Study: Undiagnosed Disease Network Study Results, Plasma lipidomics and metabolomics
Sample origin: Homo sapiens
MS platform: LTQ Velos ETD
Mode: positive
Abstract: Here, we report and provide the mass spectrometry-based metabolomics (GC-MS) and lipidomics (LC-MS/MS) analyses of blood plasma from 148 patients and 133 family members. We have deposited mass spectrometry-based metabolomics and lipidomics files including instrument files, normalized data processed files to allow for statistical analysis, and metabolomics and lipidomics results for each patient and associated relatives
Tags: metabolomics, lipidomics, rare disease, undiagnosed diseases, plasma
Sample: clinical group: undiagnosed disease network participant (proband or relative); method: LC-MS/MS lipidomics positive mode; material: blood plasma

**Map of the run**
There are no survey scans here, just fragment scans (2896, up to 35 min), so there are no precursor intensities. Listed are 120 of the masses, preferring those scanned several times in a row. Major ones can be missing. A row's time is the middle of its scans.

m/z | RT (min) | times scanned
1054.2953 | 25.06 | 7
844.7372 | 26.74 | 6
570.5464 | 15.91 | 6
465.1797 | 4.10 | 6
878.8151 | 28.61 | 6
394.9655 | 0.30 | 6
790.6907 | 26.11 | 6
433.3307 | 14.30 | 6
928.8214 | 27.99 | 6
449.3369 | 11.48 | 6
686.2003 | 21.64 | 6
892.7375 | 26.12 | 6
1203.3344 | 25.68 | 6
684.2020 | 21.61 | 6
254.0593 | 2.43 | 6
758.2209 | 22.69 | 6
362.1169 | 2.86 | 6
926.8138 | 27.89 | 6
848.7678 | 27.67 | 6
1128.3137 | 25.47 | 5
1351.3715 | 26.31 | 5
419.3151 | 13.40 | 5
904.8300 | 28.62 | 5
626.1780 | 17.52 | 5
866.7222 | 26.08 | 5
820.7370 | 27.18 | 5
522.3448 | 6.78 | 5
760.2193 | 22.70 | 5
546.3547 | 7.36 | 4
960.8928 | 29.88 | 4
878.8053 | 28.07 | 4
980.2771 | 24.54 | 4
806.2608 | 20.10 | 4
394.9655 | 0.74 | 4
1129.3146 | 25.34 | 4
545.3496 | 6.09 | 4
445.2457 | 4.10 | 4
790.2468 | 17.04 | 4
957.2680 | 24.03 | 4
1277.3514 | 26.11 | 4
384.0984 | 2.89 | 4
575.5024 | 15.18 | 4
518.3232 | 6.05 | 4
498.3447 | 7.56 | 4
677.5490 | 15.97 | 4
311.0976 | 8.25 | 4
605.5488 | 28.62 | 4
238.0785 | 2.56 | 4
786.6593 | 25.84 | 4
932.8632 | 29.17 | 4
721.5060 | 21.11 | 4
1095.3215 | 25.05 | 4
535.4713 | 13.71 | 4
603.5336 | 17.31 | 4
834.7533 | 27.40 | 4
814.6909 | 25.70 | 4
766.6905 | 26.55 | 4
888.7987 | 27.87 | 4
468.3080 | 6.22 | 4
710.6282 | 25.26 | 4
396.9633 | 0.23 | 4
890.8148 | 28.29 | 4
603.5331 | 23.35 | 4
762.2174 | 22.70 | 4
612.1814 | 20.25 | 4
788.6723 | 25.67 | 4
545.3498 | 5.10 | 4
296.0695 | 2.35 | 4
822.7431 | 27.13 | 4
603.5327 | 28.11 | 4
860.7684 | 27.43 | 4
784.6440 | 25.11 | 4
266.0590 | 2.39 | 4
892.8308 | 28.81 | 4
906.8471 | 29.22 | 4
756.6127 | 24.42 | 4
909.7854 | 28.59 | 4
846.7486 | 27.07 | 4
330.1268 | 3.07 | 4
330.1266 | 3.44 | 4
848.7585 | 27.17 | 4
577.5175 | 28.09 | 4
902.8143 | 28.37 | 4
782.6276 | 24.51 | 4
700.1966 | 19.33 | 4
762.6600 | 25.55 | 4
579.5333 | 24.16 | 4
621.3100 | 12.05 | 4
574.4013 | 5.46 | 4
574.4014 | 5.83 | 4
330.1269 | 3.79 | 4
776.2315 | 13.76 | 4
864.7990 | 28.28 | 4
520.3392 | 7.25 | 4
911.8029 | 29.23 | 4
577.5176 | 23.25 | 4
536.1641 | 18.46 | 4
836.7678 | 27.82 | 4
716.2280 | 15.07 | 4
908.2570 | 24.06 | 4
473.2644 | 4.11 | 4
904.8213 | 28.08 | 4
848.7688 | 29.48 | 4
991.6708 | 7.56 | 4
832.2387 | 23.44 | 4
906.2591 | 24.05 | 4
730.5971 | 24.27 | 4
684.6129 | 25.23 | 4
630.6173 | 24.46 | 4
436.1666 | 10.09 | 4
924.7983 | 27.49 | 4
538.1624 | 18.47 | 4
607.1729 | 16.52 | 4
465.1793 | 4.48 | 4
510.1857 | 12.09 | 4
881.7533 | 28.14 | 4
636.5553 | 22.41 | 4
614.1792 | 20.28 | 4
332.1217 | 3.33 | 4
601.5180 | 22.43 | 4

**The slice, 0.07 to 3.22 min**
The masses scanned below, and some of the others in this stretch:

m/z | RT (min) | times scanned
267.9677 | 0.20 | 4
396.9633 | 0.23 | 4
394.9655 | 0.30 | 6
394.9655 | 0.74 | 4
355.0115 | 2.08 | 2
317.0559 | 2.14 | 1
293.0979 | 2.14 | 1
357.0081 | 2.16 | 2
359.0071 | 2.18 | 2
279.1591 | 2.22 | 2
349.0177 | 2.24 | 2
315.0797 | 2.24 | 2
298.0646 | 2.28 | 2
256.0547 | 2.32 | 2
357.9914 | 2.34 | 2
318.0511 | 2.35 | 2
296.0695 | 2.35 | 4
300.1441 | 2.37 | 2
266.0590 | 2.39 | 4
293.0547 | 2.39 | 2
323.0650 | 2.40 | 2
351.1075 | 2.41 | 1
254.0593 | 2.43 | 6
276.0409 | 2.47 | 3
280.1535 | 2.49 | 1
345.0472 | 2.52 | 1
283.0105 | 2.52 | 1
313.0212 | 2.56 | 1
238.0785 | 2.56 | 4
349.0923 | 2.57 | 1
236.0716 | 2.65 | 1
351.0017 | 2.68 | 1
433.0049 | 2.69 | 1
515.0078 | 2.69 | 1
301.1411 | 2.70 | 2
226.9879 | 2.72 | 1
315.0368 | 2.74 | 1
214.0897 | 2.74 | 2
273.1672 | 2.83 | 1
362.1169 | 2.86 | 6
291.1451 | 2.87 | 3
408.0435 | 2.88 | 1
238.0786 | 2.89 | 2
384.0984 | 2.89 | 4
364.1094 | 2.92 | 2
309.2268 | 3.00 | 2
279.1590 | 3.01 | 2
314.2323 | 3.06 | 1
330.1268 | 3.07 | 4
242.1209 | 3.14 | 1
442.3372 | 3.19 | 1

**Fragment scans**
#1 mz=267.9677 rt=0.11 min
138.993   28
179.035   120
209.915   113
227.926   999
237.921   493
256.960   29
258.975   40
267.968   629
Reads as inorganic or metal-containing ion. Estimated probability 0.80.

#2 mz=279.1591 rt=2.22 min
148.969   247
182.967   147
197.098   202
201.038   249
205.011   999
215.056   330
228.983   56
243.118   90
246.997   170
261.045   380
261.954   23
Ion formula probably C16H23O4+. A better scan would help confirm this. Some main peaks are unassigned, so the spectrum may be mixed.

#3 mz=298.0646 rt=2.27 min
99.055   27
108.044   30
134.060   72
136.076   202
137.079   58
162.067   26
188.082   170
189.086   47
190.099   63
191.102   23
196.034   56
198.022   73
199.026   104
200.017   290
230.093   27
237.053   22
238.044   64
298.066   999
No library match. Ranked ion formulas (unconfirmed): C15H12N3O2S+, score 0.08. Losses from the precursor: C2H4O2 to 238.044. By mass alone: 108.044 C6H6NO+, 99.055 C4H7N2O+.

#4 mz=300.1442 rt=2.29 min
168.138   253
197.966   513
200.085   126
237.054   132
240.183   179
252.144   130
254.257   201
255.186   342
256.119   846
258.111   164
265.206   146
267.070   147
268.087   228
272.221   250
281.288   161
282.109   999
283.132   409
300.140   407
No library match. No formula scored well. By mass alone: 168.138 C10H18NO+.

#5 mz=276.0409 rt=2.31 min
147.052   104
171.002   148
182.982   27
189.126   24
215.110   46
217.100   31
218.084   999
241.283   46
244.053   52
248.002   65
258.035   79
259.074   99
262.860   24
Ion formula C10H11N3NaO3S+; adduct and structure open. This ion alone may not settle the call. Some main peaks are unassigned, so the spectrum may be mixed.

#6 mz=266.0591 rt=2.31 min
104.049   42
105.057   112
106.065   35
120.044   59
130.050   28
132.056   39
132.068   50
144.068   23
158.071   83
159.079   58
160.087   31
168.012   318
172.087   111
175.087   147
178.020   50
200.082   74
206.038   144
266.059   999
Fragments: 206.038 C9H8N3OS+, 175.087 C10H11N2O+, 168.012 C7H6NO2S+. C11H12N3O3S+; most likely C11H11N3O3S as [M+H]+. No structure assigned. Estimated probability 0.94.
Structure candidates for C11H11N3O3S [M+H]+, most likely first:
C=Nc1ccc(S(=O)(=O)Nc2cc(C)on2)cc1 (in silico) (18%)
other (82%)

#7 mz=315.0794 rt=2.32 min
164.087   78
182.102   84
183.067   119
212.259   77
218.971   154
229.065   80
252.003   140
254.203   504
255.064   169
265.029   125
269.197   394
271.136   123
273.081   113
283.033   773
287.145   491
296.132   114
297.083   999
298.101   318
Ion formula C10H16N2NaO8+; adduct and structure open. This ion alone may not settle the call. Some main peaks are unassigned, so the spectrum may be mixed.

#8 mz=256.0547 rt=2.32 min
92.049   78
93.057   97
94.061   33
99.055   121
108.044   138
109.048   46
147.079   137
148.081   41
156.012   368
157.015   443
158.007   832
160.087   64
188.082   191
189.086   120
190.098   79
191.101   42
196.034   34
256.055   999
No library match. No formula scored well. By mass alone: 99.055 C4H7N2O+.

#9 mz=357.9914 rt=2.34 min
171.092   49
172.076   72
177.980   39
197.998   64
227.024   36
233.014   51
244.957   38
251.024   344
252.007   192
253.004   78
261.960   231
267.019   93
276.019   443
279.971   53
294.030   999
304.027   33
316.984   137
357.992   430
Likely iron adduct ion: FeC16H13NO3Cl+. Estimated probability 0.81.

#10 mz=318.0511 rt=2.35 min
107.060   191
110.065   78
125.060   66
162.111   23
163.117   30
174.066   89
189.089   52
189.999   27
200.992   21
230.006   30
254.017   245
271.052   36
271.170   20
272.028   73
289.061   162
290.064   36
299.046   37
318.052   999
Best structure, with high confidence: Acetyl-sulfamethoxazole, CC(=O)Nc1ccc(S(=O)(=O)Nc2cc(C)on2)cc1 (C12H13N3O4S, [M+Na]+). This ion alone may not settle the call. Estimated probability 0.90.

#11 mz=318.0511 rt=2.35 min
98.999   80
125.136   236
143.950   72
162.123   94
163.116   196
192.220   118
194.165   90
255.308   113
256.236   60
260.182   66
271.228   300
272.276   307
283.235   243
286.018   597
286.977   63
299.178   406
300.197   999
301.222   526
Ion formula C12H13N3NaO4S+; adduct and structure open. This ion alone may not settle the call. Some main peaks are unassigned, so the spectrum may be mixed.

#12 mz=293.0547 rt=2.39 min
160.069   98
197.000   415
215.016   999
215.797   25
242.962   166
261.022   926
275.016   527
Reads as inorganic or metal-containing ion. A better scan would help confirm this. Estimated probability 0.78.

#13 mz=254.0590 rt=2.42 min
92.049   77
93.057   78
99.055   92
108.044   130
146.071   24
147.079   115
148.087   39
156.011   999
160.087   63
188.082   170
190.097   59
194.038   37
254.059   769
C10H12N3O3S+; most likely C10H11N3O3S as [M+H]+. No structure assigned. Estimated probability 1.00. Likely class: Benzene and substituted derivatives.

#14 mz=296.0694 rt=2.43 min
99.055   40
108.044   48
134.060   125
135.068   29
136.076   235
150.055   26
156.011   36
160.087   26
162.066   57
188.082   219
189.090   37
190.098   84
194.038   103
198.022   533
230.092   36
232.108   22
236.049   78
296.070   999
Appears at about the same time as scan 10, and the two masses fit one molecule, C12H13N3O4S, as [M+Na]+ there and [M+H]+ here. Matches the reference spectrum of Acetyl-sulfamethoxazole. Formula C12H13N3O4S, ion [M+H]+, structure CC(=O)Nc1ccc(S(=O)(=O)Nc2cc(C)on2)cc1. Regioisomers cannot be ruled out by MS2.

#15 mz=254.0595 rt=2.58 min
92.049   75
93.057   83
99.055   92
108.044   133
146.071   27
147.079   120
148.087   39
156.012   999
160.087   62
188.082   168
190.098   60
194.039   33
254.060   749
Fragments: 188.082 C10H10N3O+, 160.087 C9H10N3+, 156.012 C6H6NO2S+, 108.044 C6H6NO+, 99.055 C4H7N2O+, 92.049 C6H6N+. C10H12N3O3S+; most likely C10H11N3O3S as [M+H]+. No structure assigned. Estimated probability 1.00. Likely class: Benzene and substituted derivatives.

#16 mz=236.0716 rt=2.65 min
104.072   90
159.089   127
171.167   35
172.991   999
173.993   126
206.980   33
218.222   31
Ion formula C10H15NNaO2S+; adduct and structure open. This ion alone may not settle the call.

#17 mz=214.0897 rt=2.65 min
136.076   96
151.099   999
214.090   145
C10H16NO2S+; most likely C10H15NO2S as [M+H]+. No structure assigned. Estimated probability 0.96.
Structure candidates for C10H15NO2S [M+H]+, most likely first:
4-methoxy-3,5-dimethyl-2-(methylsulfinylmethyl)pyridine, COc1c(C)cnc(CS(C)=O)c1C (15%)
other (85%)

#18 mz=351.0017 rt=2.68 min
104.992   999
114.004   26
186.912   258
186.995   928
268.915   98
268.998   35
Likely salt cluster ion: C8H12O8Na5+. Estimated probability 0.97.

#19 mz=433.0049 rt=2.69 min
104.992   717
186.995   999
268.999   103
Likely salt cluster ion: C10H15O10Na6+. Estimated probability 0.87.

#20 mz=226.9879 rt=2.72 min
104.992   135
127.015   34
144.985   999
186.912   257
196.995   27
Likely salt cluster ion: C4H7O5Na4+. Estimated probability 0.97.

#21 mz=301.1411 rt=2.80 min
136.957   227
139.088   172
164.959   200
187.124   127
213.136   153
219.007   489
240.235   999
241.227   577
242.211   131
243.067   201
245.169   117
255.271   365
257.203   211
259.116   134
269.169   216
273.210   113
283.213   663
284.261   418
Ion formula probably C16H22NaO4+. A better scan would help confirm this. Some main peaks are unassigned, so the spectrum may be mixed.

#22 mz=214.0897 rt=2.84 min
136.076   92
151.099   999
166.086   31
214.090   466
C10H16NO2S+; most likely C10H15NO2S as [M+H]+. No structure assigned. A better scan would help confirm this. Estimated probability 0.86.
Structure candidates for C10H15NO2S [M+H]+, most likely first:
4-methoxy-3,5-dimethyl-2-(methylsulfinylmethyl)pyridine, COc1c(C)cnc(CS(C)=O)c1C (37%)
other (63%)

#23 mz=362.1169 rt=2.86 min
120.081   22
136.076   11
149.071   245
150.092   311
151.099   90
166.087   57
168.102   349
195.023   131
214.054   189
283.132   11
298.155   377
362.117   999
Level 3: C17H19N3O4S | [M+H]+ | Omeprazole sulfone or isomer | COc1ccc2[nH]c(S(=O)(=O)Cc3ncc(C)c(OC)c3C)nc2c1

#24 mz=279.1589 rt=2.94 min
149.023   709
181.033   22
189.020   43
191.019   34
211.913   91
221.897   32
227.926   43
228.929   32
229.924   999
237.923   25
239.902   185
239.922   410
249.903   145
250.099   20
Ion formula probably C16H23O4+.

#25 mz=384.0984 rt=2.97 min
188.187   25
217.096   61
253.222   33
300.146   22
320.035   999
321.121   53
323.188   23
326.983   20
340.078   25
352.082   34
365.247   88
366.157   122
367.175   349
Appears at about the same time as scan 23, and together they fit one molecule, C17H19N3O4S, as [M+H]+ there and [M+Na]+ here. [M+Na]+ of C17H19N3O4S, probably Omeprazole sulfone, COc1ccc2nc(S(=O)(=O)Cc3ncc(C)c(OC)c3C)[nH]c2c1. Estimated probability 0.82. Likely class: Benzimidazoles. A better scan would help confirm this.
Structure candidates for C17H19N3O4S [M+Na]+, most likely first:
Omeprazole sulfone, COc1ccc2nc(S(=O)(=O)Cc3ncc(C)c(OC)c3C)[nH]c2c1 (82%)
5-hydroxyomeprazole, COc1ccc2nc([S+]([O-])Cc3ncc(CO)c(OC)c3C)[nH]c2c1 (4%)
other (14%)

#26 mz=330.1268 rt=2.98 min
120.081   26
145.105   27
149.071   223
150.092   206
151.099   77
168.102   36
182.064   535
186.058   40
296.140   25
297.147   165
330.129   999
Neutral formula C17H19N3O2S ([M+H]+); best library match Ufiprazole, SMILES COc1ccc2nc(SCc3ncc(C)c(OC)c3C)[nH]c2c1. A positional isomer or stereoisomer could give the same spectrum.

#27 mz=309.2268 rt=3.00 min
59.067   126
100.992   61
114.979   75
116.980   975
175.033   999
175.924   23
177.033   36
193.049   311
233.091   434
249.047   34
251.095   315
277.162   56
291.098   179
Ion formula C15H33O6+; adduct and structure open. A better scan would help confirm this. Some main peaks are unassigned, so the spectrum may be mixed.

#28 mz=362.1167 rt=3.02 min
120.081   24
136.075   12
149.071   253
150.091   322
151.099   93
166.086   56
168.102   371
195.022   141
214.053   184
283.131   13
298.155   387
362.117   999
Comes out with scan 25, and the two masses fit one molecule, C17H19N3O4S, as [M+Na]+ there and [M+H]+ here. C17H19N3O4S, [M+H]+: Omeprazole sulfone or an isomer (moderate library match). S(=O)(=O)(Cc1ncc(C)c(OC)c1C)c1nc2cc(OC)ccc2[nH]1

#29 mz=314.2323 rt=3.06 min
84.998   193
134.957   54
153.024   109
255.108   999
Ion formula probably C17H32NO4+. A better scan would help confirm this. Some main peaks are unassigned, so the spectrum may be mixed.

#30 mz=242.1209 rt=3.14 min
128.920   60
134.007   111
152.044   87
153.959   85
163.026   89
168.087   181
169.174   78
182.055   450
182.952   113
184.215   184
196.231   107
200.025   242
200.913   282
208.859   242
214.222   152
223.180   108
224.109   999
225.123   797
Ion formula probably C12H20NO2S+. A better scan would help confirm this. Some main peaks are unassigned, so the spectrum may be mixed.

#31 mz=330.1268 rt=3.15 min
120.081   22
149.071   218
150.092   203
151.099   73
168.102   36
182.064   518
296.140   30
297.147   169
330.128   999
Assigned product ions: 182.064 C9H12NOS+, 150.092 C9H12NO+, 149.071 C8H9N2O+. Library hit: Ufiprazole; C17H19N3O2S; [M+H]+; COc1ccc2nc(SCc3ncc(C)c(OC)c3C)[nH]c2c1. Stereochemistry is not determined.

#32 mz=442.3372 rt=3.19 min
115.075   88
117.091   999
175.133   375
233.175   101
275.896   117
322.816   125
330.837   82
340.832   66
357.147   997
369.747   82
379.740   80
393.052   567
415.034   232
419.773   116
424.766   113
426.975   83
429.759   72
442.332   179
[M+NH4]+ of C21H44O8; best candidate, uncertain: PPG (7), CC(O)COC(C)COC(C)COC(C)COC(C)COC(C)COC(C)CO. Some main peaks are unassigned, so the spectrum may be mixed.

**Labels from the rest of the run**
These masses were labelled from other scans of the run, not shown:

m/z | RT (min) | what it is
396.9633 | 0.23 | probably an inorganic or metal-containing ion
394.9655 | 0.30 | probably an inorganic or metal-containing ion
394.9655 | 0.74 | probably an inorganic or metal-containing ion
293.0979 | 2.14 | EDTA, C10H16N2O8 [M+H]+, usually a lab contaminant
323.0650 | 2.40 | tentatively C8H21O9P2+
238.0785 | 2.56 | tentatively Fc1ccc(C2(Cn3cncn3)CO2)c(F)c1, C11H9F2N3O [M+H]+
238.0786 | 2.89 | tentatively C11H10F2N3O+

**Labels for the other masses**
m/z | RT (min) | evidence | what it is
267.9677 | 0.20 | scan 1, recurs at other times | probably an inorganic or metal-containing ion (perhaps background, or a peak's tail)
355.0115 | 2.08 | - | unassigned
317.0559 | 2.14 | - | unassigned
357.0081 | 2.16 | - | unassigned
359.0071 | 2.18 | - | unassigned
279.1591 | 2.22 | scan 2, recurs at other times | tentatively C16H23O4+ (the spectrum may be mixed) (perhaps background, or a peak's tail)
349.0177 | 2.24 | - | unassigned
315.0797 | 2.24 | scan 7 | probably C10H16N2NaO8+ (the spectrum may be mixed)
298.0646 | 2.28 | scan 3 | unassigned
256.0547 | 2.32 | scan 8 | unassigned
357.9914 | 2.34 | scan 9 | probably an iron adduct ion
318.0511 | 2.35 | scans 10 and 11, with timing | probably [M+Na]+ of the molecule that gives 296.0695 (putatively Acetyl-sulfamethoxazole)
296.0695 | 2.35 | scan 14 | putatively Acetyl-sulfamethoxazole, C12H13N3O4S [M+H]+
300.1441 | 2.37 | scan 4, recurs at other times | unassigned (perhaps background, or a peak's tail)
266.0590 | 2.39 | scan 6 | probably C11H11N3O3S [M+H]+
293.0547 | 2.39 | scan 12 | probably an inorganic or metal-containing ion
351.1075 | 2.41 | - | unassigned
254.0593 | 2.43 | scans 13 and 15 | probably C10H11N3O3S [M+H]+
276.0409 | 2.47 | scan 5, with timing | probably [M+Na]+ of the molecule that gives 254.0593 (C10H11N3O3S)
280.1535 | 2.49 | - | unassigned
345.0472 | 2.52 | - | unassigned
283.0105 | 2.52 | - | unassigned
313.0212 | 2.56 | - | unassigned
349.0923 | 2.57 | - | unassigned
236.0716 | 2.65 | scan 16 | probably C10H15NNaO2S+
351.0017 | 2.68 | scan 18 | probably a salt cluster ion
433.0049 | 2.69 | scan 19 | probably a salt cluster ion
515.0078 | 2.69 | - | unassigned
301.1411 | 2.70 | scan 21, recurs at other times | tentatively C16H22NaO4+ (the spectrum may be mixed) (perhaps background, or a peak's tail)
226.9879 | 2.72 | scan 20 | probably a salt cluster ion
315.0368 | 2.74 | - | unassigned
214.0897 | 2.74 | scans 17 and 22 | probably C10H15NO2S [M+H]+
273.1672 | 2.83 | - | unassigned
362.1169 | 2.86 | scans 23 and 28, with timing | probably [M+H]+ of the molecule that gives 384.0984 (likely Omeprazole sulfone)
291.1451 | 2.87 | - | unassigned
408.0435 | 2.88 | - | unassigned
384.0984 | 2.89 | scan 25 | likely Omeprazole sulfone, C17H19N3O4S [M+Na]+
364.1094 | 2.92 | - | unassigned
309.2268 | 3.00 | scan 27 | probably C15H33O6+ (the spectrum may be mixed)
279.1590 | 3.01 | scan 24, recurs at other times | tentatively C16H23O4+ (perhaps background, or a peak's tail)
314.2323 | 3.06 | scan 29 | tentatively C17H32NO4+ (the spectrum may be mixed)
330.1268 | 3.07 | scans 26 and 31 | putatively Ufiprazole, C17H19N3O2S [M+H]+
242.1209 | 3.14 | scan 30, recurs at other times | tentatively C12H20NO2S+ (the spectrum may be mixed) (perhaps background, or a peak's tail)
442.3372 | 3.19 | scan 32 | tentatively PPG (7), C21H44O8 [M+NH4]+ (the spectrum may be mixed), usually a lab contaminant

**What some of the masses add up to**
- At 2.35 min, 2 masses probably come from one molecule, putatively Acetyl-sulfamethoxazole (C12H13N3O4S): 296.0695 [M+H]+ and 318.0511 [M+Na]+.
- At 2.43 min, 2 masses probably come from one molecule, C10H11N3O3S: 254.0593 [M+H]+ and 276.0409 [M+Na]+.
- At 2.89 min, 2 masses probably come from one molecule, likely Omeprazole sulfone (C17H19N3O4S): 384.0984 [M+Na]+ and 362.1169 [M+H]+.